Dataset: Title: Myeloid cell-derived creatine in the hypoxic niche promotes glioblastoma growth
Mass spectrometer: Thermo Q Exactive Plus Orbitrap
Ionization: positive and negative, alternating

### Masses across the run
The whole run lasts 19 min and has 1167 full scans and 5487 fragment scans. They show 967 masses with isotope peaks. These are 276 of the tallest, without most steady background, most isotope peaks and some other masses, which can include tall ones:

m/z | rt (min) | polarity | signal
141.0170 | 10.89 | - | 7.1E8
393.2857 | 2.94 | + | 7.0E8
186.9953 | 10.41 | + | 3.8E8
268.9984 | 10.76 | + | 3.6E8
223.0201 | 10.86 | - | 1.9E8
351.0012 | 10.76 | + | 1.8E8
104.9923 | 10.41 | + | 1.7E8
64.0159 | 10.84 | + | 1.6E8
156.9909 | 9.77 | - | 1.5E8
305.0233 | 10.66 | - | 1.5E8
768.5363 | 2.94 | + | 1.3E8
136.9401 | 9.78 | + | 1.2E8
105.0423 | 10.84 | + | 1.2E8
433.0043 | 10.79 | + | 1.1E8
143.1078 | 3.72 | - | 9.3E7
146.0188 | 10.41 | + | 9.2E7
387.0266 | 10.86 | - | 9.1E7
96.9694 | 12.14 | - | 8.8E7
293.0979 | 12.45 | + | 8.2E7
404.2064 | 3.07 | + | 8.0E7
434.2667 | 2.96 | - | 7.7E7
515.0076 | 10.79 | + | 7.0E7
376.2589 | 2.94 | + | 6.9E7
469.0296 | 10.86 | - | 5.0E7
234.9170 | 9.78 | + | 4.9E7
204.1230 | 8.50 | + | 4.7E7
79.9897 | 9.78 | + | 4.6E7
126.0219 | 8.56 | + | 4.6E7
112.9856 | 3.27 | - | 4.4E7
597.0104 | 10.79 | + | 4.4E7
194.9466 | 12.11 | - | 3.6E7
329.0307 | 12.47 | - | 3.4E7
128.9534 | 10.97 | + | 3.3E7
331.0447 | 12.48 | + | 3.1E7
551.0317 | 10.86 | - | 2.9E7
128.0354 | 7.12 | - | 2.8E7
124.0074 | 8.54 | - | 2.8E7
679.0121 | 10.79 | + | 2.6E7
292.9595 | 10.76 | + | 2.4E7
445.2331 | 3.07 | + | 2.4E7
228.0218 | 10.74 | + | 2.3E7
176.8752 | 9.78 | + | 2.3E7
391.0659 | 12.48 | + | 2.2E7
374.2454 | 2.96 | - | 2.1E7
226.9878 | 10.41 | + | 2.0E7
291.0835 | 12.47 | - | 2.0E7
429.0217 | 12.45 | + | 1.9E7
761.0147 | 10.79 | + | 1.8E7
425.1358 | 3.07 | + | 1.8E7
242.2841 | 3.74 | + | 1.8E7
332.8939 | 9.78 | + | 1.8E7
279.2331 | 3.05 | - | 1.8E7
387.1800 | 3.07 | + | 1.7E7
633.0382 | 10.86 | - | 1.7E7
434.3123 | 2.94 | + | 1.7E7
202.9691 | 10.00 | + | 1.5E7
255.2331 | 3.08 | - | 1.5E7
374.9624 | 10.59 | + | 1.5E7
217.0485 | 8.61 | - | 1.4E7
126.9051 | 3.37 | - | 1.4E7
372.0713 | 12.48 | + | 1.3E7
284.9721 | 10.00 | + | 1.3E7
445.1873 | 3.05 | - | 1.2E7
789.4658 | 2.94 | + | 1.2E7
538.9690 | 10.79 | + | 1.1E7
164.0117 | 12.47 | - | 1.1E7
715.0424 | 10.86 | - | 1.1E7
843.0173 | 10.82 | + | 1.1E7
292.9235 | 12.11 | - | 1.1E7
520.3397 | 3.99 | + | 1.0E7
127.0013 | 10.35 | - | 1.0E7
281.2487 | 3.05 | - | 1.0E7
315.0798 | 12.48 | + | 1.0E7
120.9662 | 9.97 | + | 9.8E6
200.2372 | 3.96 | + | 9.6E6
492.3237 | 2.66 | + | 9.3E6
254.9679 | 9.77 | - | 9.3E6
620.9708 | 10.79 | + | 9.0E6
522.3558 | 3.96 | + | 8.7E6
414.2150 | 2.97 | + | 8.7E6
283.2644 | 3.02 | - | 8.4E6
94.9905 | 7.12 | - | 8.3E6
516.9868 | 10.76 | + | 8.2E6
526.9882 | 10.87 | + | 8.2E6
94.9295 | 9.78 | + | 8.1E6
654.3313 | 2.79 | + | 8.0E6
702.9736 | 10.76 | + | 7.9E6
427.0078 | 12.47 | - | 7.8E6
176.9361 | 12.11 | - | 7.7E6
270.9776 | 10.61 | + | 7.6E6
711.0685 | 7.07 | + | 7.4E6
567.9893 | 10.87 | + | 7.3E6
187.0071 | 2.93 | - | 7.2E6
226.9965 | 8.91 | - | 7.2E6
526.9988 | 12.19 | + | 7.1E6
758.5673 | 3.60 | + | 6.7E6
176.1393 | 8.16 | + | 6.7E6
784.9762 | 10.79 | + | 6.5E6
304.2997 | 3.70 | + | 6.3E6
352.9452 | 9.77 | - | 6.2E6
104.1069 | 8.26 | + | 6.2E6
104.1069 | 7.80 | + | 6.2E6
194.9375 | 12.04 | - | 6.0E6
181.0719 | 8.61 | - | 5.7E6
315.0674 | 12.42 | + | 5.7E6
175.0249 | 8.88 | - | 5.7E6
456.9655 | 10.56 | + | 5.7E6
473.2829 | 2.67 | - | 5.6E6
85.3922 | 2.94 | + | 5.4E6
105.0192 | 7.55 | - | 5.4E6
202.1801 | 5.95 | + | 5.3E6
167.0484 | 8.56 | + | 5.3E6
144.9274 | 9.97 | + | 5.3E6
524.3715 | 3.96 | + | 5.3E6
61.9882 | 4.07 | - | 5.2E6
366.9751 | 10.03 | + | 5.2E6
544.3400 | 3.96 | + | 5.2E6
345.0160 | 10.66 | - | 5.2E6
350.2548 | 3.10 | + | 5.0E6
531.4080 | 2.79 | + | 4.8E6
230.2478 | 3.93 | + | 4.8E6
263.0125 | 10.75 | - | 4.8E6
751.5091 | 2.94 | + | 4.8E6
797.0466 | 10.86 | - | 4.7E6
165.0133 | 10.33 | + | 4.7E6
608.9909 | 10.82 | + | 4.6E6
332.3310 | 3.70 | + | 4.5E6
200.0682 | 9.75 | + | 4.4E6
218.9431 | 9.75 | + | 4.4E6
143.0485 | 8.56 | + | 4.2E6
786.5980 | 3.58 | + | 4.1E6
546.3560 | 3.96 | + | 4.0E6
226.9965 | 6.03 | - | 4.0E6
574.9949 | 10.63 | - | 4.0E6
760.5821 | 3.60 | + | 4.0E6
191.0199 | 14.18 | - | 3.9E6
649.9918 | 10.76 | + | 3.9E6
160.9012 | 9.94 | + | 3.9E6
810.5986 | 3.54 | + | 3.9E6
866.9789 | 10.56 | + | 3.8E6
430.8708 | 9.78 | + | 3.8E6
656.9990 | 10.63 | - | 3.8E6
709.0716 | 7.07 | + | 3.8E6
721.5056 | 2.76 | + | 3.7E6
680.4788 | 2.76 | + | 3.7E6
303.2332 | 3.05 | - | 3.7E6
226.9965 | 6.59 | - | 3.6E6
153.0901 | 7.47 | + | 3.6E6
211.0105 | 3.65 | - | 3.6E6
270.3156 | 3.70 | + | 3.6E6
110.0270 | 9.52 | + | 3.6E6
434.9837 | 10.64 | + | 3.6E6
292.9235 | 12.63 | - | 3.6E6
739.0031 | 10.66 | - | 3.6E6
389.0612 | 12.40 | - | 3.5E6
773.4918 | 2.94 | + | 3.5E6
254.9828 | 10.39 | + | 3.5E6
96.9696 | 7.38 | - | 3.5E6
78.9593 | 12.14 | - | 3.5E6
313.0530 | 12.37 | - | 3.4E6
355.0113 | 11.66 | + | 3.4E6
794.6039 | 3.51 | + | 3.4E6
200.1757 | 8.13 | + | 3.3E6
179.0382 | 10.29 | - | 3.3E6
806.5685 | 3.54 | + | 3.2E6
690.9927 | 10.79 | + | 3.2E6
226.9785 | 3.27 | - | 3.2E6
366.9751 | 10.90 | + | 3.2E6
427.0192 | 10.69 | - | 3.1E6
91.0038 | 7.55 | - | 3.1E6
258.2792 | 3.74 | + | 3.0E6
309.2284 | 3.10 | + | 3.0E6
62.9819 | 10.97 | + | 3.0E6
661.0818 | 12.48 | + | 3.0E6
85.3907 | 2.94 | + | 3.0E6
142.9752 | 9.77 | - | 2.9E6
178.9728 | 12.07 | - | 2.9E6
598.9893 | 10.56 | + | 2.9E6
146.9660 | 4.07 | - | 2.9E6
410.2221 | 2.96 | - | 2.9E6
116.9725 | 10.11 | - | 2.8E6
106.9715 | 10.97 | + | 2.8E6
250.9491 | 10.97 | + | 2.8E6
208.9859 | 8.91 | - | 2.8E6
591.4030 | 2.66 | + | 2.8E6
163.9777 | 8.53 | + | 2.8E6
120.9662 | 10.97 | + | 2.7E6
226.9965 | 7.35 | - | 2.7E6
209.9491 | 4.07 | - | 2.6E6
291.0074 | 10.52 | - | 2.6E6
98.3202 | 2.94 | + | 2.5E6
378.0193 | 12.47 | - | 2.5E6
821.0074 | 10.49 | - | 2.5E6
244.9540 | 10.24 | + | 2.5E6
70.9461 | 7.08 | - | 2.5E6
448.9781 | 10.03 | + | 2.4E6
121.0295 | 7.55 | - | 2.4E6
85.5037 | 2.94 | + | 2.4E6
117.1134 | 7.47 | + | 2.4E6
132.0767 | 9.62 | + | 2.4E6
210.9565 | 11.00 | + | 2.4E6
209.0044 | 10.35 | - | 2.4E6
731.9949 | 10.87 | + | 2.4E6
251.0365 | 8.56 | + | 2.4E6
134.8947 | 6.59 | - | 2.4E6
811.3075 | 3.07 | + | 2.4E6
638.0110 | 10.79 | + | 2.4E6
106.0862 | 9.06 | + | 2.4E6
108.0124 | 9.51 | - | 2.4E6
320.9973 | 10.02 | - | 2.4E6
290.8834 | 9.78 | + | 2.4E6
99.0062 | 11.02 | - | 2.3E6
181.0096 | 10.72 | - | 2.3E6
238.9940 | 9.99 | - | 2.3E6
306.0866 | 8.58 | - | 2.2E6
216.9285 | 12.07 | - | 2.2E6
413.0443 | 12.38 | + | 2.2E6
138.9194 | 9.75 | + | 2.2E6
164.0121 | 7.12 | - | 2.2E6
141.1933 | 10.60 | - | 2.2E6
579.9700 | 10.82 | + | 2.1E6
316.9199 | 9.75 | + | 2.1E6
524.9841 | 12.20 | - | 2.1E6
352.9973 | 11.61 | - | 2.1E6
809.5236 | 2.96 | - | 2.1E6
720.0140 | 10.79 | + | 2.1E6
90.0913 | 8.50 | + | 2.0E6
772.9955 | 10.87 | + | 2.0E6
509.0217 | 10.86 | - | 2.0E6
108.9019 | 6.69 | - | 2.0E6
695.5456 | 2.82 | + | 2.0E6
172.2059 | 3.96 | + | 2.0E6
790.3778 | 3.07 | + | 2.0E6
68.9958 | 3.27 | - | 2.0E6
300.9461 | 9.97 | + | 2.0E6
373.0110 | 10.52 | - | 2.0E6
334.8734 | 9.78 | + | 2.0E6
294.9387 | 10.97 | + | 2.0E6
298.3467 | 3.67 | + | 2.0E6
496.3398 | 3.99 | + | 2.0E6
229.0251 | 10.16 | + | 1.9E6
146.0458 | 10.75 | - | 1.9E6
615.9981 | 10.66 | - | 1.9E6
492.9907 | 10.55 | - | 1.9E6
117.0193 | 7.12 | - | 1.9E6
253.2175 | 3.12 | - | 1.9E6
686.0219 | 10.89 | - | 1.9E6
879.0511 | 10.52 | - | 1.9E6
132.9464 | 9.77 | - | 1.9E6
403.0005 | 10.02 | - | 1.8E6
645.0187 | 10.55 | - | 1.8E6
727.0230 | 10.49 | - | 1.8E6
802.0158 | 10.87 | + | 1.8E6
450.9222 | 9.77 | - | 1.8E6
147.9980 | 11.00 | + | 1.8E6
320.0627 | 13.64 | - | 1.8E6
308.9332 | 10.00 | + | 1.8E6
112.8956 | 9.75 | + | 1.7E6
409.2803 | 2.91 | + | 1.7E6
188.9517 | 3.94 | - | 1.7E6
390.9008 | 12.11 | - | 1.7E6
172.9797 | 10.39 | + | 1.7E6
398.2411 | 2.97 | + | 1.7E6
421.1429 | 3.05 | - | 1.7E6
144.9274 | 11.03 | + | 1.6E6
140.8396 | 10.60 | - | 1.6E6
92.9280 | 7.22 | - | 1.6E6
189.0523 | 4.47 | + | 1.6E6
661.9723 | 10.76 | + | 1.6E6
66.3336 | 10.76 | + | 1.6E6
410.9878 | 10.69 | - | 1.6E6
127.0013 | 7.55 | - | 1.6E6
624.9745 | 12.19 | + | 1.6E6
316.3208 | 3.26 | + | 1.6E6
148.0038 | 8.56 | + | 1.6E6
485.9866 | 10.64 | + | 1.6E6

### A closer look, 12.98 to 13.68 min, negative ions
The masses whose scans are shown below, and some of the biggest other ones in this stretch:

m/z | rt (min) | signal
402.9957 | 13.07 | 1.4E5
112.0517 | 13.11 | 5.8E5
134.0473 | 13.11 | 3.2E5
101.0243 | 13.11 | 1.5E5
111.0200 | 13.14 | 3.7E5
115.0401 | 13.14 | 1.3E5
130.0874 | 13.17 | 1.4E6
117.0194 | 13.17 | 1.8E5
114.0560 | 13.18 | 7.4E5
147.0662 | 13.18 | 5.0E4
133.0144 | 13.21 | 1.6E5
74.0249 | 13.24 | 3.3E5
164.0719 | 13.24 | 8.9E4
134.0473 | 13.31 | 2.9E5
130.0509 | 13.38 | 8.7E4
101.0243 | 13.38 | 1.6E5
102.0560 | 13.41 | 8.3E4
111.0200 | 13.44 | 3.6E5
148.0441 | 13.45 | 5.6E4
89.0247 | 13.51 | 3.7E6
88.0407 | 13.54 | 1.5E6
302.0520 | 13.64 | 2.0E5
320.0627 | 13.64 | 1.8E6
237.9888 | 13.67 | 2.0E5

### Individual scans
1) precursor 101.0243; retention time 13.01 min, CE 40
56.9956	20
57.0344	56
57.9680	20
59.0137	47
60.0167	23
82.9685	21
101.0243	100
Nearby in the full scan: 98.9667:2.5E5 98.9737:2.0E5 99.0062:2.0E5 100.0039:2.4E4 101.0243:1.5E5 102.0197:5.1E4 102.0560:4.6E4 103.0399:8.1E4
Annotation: Ion formula C4H5O3-; adduct and structure open. A better scan would help confirm this.
Assigned peaks: 57.0344: C3H5O- (loss of CO2) | 59.0137: C2H3O2- (loss of C2H2O) | 101.0243: C4H5O3- (precursor)

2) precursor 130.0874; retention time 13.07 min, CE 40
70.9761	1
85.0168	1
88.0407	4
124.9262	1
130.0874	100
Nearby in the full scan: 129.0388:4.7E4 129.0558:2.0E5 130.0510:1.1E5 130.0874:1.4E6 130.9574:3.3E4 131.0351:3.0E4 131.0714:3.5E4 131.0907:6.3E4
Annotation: Ion formula C6H12NO2-; adduct and structure open.
Assigned peaks: 88.0407: C3H6NO2- (loss of C3H6) | 130.0874: C6H12NO2- (precursor)

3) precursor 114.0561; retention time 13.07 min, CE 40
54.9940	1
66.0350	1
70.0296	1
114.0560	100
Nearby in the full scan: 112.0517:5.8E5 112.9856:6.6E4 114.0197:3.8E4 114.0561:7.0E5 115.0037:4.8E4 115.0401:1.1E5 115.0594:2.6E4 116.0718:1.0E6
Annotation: Likely formula C5H9NO2 ([M-H]-, ion C5H8NO2-).
Assigned peaks: 66.0350: C4H4N- (loss of CH4O2) | 70.0296: C3H4NO- (loss of C2H4O) | 114.0560: C5H8NO2- (precursor)

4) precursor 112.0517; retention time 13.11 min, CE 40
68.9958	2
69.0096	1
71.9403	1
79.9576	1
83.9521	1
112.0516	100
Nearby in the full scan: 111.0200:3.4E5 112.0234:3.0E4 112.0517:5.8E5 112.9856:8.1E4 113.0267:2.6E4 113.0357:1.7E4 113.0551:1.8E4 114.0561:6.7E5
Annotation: Ion formula probably C4H6N3O-.

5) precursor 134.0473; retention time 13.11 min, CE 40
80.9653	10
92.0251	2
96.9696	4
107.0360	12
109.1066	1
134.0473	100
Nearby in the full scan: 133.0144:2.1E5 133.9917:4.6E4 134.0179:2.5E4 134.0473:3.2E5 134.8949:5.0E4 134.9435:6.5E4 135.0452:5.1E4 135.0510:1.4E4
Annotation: Ion formula C5H4N5-; adduct and structure open.
Assigned peaks: 92.0251: C4H2N3- (loss of CH2N2) | 107.0360: C4H3N4- (loss of HCN) | 134.0473: C5H4N5- (precursor)

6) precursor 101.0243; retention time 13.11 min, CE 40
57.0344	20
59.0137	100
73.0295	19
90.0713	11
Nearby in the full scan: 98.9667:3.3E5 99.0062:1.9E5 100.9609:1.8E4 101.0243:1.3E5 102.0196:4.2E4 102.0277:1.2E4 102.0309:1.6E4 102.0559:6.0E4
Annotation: Ion formula C4H5O3-; adduct and structure open.
Assigned peaks: 57.0344: C3H5O- (loss of CO2) | 59.0137: C2H3O2- (loss of C2H2O) | 73.0295: C3H5O2- (loss of CO)

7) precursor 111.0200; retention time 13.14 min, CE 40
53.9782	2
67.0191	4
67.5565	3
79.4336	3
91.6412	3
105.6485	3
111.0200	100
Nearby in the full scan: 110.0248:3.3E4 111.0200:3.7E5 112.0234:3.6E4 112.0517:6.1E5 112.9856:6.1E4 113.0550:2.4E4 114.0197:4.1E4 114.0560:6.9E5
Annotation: Ion formula C4H3N2O2-; adduct and structure open. A better scan would help confirm this.

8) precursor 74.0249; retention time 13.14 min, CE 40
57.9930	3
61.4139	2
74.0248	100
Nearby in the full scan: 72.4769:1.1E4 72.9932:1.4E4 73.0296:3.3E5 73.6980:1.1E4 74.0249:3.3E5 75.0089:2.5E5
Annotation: Ion formula probably C2H4NO2-. May be an in-source fragment.
Assigned peaks: 57.9930: CNO2- (loss of CH4) | 74.0248: C2H4NO2- (precursor)

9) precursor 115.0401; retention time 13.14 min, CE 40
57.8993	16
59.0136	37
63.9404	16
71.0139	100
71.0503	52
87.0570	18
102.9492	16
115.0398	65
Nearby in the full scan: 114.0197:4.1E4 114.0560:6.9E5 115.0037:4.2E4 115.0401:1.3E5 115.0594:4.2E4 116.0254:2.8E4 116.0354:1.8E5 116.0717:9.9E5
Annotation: Likely formula C5H8O3 ([M-H]-, ion C5H7O3-).
Assigned peaks: 59.0136: C2H3O2- (loss of C3H4O) | 71.0139: C3H3O2- (loss of C2H4O) | 71.0503: C4H7O- (loss of CO2) | 115.0398: C5H7O3- (precursor)
Candidates for C5H8O3 [M-H]-, with the chance of each: 0.21 5-oxopentanoate, O=CCCCC(=O)O | 0.79 not listed

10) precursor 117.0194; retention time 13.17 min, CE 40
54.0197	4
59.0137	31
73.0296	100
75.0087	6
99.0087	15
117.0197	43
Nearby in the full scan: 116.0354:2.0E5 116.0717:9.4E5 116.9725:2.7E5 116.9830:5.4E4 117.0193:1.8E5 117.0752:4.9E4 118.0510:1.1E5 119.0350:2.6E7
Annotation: Ion formula C4H5O4-; adduct and structure open.
Assigned peaks: 59.0137: C2H3O2- (loss of C2H2O2) | 73.0296: C3H5O2- (loss of CO2) | 75.0087: C2H3O3- (loss of C2H2O) | 99.0087: C4H3O3- (loss of H2O) | 117.0197: C4H5O4- (precursor)

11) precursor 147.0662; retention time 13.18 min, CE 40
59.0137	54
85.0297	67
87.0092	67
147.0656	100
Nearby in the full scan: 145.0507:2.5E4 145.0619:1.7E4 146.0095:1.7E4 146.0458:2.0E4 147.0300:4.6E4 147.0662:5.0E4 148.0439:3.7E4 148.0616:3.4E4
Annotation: Likely formula C6H12O4 ([M-H]-, ion C6H11O4-).
Assigned peaks: 59.0137: C2H3O2- (loss of C4H8O2) | 85.0297: C4H5O2- (loss of C2H6O2) | 87.0092: C3H3O3- (loss of C3H8O) | 147.0656: C6H11O4- (precursor)
Candidates for C6H12O4 [M-H]-, with the chance of each: 0.28 beta-Olivopyranose, CC1OC(O)CC(O)C1O | 0.09 4,6-dideoxyglucose, CC1CC(O)C(O)C(O)O1 | 0.09 2-methoxy-5-methyloxolane-3,4-diol, COC1OC(C)C(O)C1O | 0.04 2-methyloxane-3,4,5-triol, CC1OCC(O)C(O)C1O | 0.50 not listed

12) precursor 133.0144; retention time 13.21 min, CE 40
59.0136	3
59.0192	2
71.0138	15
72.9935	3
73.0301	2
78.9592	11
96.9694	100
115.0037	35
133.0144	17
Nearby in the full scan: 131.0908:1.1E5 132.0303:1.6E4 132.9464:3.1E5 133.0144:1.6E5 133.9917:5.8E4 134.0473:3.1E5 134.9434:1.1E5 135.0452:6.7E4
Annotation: Ion formula C4H5O5-; adduct and structure open. Much of the strong signal is not assigned to this ion. The spectrum may be mixed.

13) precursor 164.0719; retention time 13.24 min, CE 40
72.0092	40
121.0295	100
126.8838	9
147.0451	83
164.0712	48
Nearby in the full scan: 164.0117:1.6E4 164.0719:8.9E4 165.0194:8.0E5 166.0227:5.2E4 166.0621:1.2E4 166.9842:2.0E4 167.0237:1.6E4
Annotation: [M-H]- of C9H11NO2; best candidate, uncertain: Phenylalanine, NC(Cc1ccccc1)C(=O)O.
Assigned peaks: 72.0092: C2H2NO2- (loss of C7H8) | 121.0295: C7H5O2- (loss of C2H5N) | 147.0451: C9H7O2- (loss of NH3) | 164.0712: C9H10NO2- (precursor)
Candidates for C9H11NO2 [M-H]-, with the chance of each: 0.54 Phenylalanine, NC(Cc1ccccc1)C(=O)O | 0.46 not listed

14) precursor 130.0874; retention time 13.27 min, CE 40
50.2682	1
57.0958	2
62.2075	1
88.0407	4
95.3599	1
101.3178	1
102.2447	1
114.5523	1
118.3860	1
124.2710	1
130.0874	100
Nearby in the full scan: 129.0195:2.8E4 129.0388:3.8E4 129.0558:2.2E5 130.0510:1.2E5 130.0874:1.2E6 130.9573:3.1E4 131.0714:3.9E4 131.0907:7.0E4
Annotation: Ion formula C6H12NO2-; adduct and structure open. A better scan would help confirm this.

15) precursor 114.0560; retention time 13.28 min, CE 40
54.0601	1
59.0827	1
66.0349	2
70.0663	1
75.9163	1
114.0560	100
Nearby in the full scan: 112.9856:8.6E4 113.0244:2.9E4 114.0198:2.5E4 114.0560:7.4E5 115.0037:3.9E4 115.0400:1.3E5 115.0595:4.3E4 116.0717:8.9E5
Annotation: Likely formula C5H9NO2 ([M-H]-, ion C5H8NO2-).
Assigned peaks: 66.0349: C4H4N- (loss of CH4O2) | 70.0663: C4H8N- (loss of CO2) | 114.0560: C5H8NO2- (precursor)
Candidates for C5H9NO2 [M-H]-, with the chance of each: 0.06 norcoronamic acid, CC1CC1(N)C(=O)O | 0.04 [(E)-but-2-en-2-yl]carbamic acid, CC=C(C)NC(=O)O | 0.04 4-amino-2-methylenebutanoic acid, C=C(CCN)C(=O)O | 0.04 N-Allylglycine, C=CCNCC(=O)O | 0.82 not listed

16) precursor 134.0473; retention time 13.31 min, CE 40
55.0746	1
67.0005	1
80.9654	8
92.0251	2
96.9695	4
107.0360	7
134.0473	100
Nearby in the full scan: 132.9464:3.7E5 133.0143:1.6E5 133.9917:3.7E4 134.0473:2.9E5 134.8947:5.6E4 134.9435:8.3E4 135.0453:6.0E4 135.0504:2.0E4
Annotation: Ion formula C5H4N5-; adduct and structure open.

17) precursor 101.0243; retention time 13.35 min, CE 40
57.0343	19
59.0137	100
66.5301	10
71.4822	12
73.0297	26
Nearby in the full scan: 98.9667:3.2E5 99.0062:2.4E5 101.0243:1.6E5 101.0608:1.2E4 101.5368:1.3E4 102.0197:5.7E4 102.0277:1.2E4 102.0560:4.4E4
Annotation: Ion formula C4H5O3-; adduct and structure open.
Assigned peaks: 57.0343: C3H5O- (loss of CO2) | 59.0137: C2H3O2- (loss of C2H2O) | 73.0297: C3H5O2- (loss of CO)

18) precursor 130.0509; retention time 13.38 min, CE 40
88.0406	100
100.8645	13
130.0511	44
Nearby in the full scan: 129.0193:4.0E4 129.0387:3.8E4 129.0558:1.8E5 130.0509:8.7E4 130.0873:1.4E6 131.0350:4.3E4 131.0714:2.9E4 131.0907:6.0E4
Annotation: Ion formula C5H8NO3-; adduct and structure open. Likely class: Carboxylic acids and derivatives. A better scan would help confirm this. The spectrum may be mixed.
Assigned peaks: 88.0406: C3H6NO2- (loss of C2H2O) | 130.0511: C5H8NO3- (precursor)

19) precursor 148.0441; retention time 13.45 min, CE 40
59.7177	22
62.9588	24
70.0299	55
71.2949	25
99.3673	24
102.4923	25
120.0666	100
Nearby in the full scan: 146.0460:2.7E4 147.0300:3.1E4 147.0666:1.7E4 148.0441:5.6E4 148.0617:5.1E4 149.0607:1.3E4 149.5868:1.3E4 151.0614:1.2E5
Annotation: Ion formula C5H10NO2S-; adduct and structure open. A better scan would help confirm this. Much of the strong signal is not assigned to this ion.

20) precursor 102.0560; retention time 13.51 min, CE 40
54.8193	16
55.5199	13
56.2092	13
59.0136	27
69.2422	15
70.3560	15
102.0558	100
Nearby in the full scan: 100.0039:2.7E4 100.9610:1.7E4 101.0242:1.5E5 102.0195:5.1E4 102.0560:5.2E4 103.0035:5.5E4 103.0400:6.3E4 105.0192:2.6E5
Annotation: Ion formula C4H8NO2-; adduct and structure open. A better scan would help confirm this.

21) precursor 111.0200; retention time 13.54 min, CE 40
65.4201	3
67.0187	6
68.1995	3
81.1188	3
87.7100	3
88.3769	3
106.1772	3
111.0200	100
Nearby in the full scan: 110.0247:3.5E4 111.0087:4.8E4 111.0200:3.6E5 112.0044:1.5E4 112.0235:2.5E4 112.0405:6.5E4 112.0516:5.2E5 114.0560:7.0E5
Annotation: Ion formula probably C4H3N2O2-. A better scan would help confirm this.

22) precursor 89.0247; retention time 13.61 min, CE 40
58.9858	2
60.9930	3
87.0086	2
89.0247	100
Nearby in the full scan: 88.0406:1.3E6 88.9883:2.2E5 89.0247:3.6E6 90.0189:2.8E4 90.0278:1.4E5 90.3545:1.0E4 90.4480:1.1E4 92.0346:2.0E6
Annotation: Ion formula C3H5O3-; adduct and structure open. A better scan would help confirm this.

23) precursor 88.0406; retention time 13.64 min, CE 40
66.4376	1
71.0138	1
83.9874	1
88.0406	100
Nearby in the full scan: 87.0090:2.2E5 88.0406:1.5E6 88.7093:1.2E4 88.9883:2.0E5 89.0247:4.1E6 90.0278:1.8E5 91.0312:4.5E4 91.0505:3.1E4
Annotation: Ion formula C3H6NO2-; adduct and structure open. May be an in-source fragment.

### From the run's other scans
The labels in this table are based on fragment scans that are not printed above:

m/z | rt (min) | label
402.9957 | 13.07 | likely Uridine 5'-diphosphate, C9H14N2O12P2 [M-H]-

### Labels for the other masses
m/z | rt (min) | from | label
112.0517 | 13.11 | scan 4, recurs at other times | tentatively C4H6N3O- (perhaps background, or a peak's tail)
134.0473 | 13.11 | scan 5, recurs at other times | C5H4N5- (perhaps background, or a peak's tail)
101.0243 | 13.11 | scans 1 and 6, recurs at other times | probably C4H5O3- (perhaps background, or a peak's tail)
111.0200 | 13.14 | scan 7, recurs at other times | probably C4H3N2O2- (perhaps background, or a peak's tail)
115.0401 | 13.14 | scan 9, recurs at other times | probably C5H8O3 [M-H]- (perhaps background, or a peak's tail)
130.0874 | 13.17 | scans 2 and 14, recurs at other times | C6H12NO2- (perhaps background, or a peak's tail)
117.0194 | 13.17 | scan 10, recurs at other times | C4H5O4- (perhaps background, or a peak's tail)
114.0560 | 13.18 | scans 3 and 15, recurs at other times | probably C5H9NO2 [M-H]- (perhaps background, or a peak's tail)
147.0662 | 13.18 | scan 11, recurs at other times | probably C6H12O4 [M-H]- (perhaps background, or a peak's tail)
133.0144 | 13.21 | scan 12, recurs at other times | probably C4H5O5- (the spectrum may be mixed) (perhaps background, or a peak's tail)
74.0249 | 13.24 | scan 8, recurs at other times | tentatively C2H4NO2- (perhaps background, or a peak's tail)
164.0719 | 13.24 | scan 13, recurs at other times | tentatively Phenylalanine, C9H11NO2 [M-H]- (perhaps background, or a peak's tail)
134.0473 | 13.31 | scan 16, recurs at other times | probably C5H4N5- (perhaps background, or a peak's tail)
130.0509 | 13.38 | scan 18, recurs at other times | probably C5H8NO3- (the spectrum may be mixed) (perhaps background, or a peak's tail)
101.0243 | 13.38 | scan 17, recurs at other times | C4H5O3- (perhaps background, or a peak's tail)
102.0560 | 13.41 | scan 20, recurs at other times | probably C4H8NO2- (perhaps background, or a peak's tail)
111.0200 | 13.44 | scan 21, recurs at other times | tentatively C4H3N2O2- (perhaps background, or a peak's tail)
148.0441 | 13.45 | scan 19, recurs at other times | probably C5H10NO2S- (the spectrum may be mixed) (perhaps background, or a peak's tail)
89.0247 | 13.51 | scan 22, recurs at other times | probably C3H5O3- (perhaps background, or a peak's tail)
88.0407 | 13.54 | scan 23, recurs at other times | probably C3H6NO2- (perhaps background, or a peak's tail)
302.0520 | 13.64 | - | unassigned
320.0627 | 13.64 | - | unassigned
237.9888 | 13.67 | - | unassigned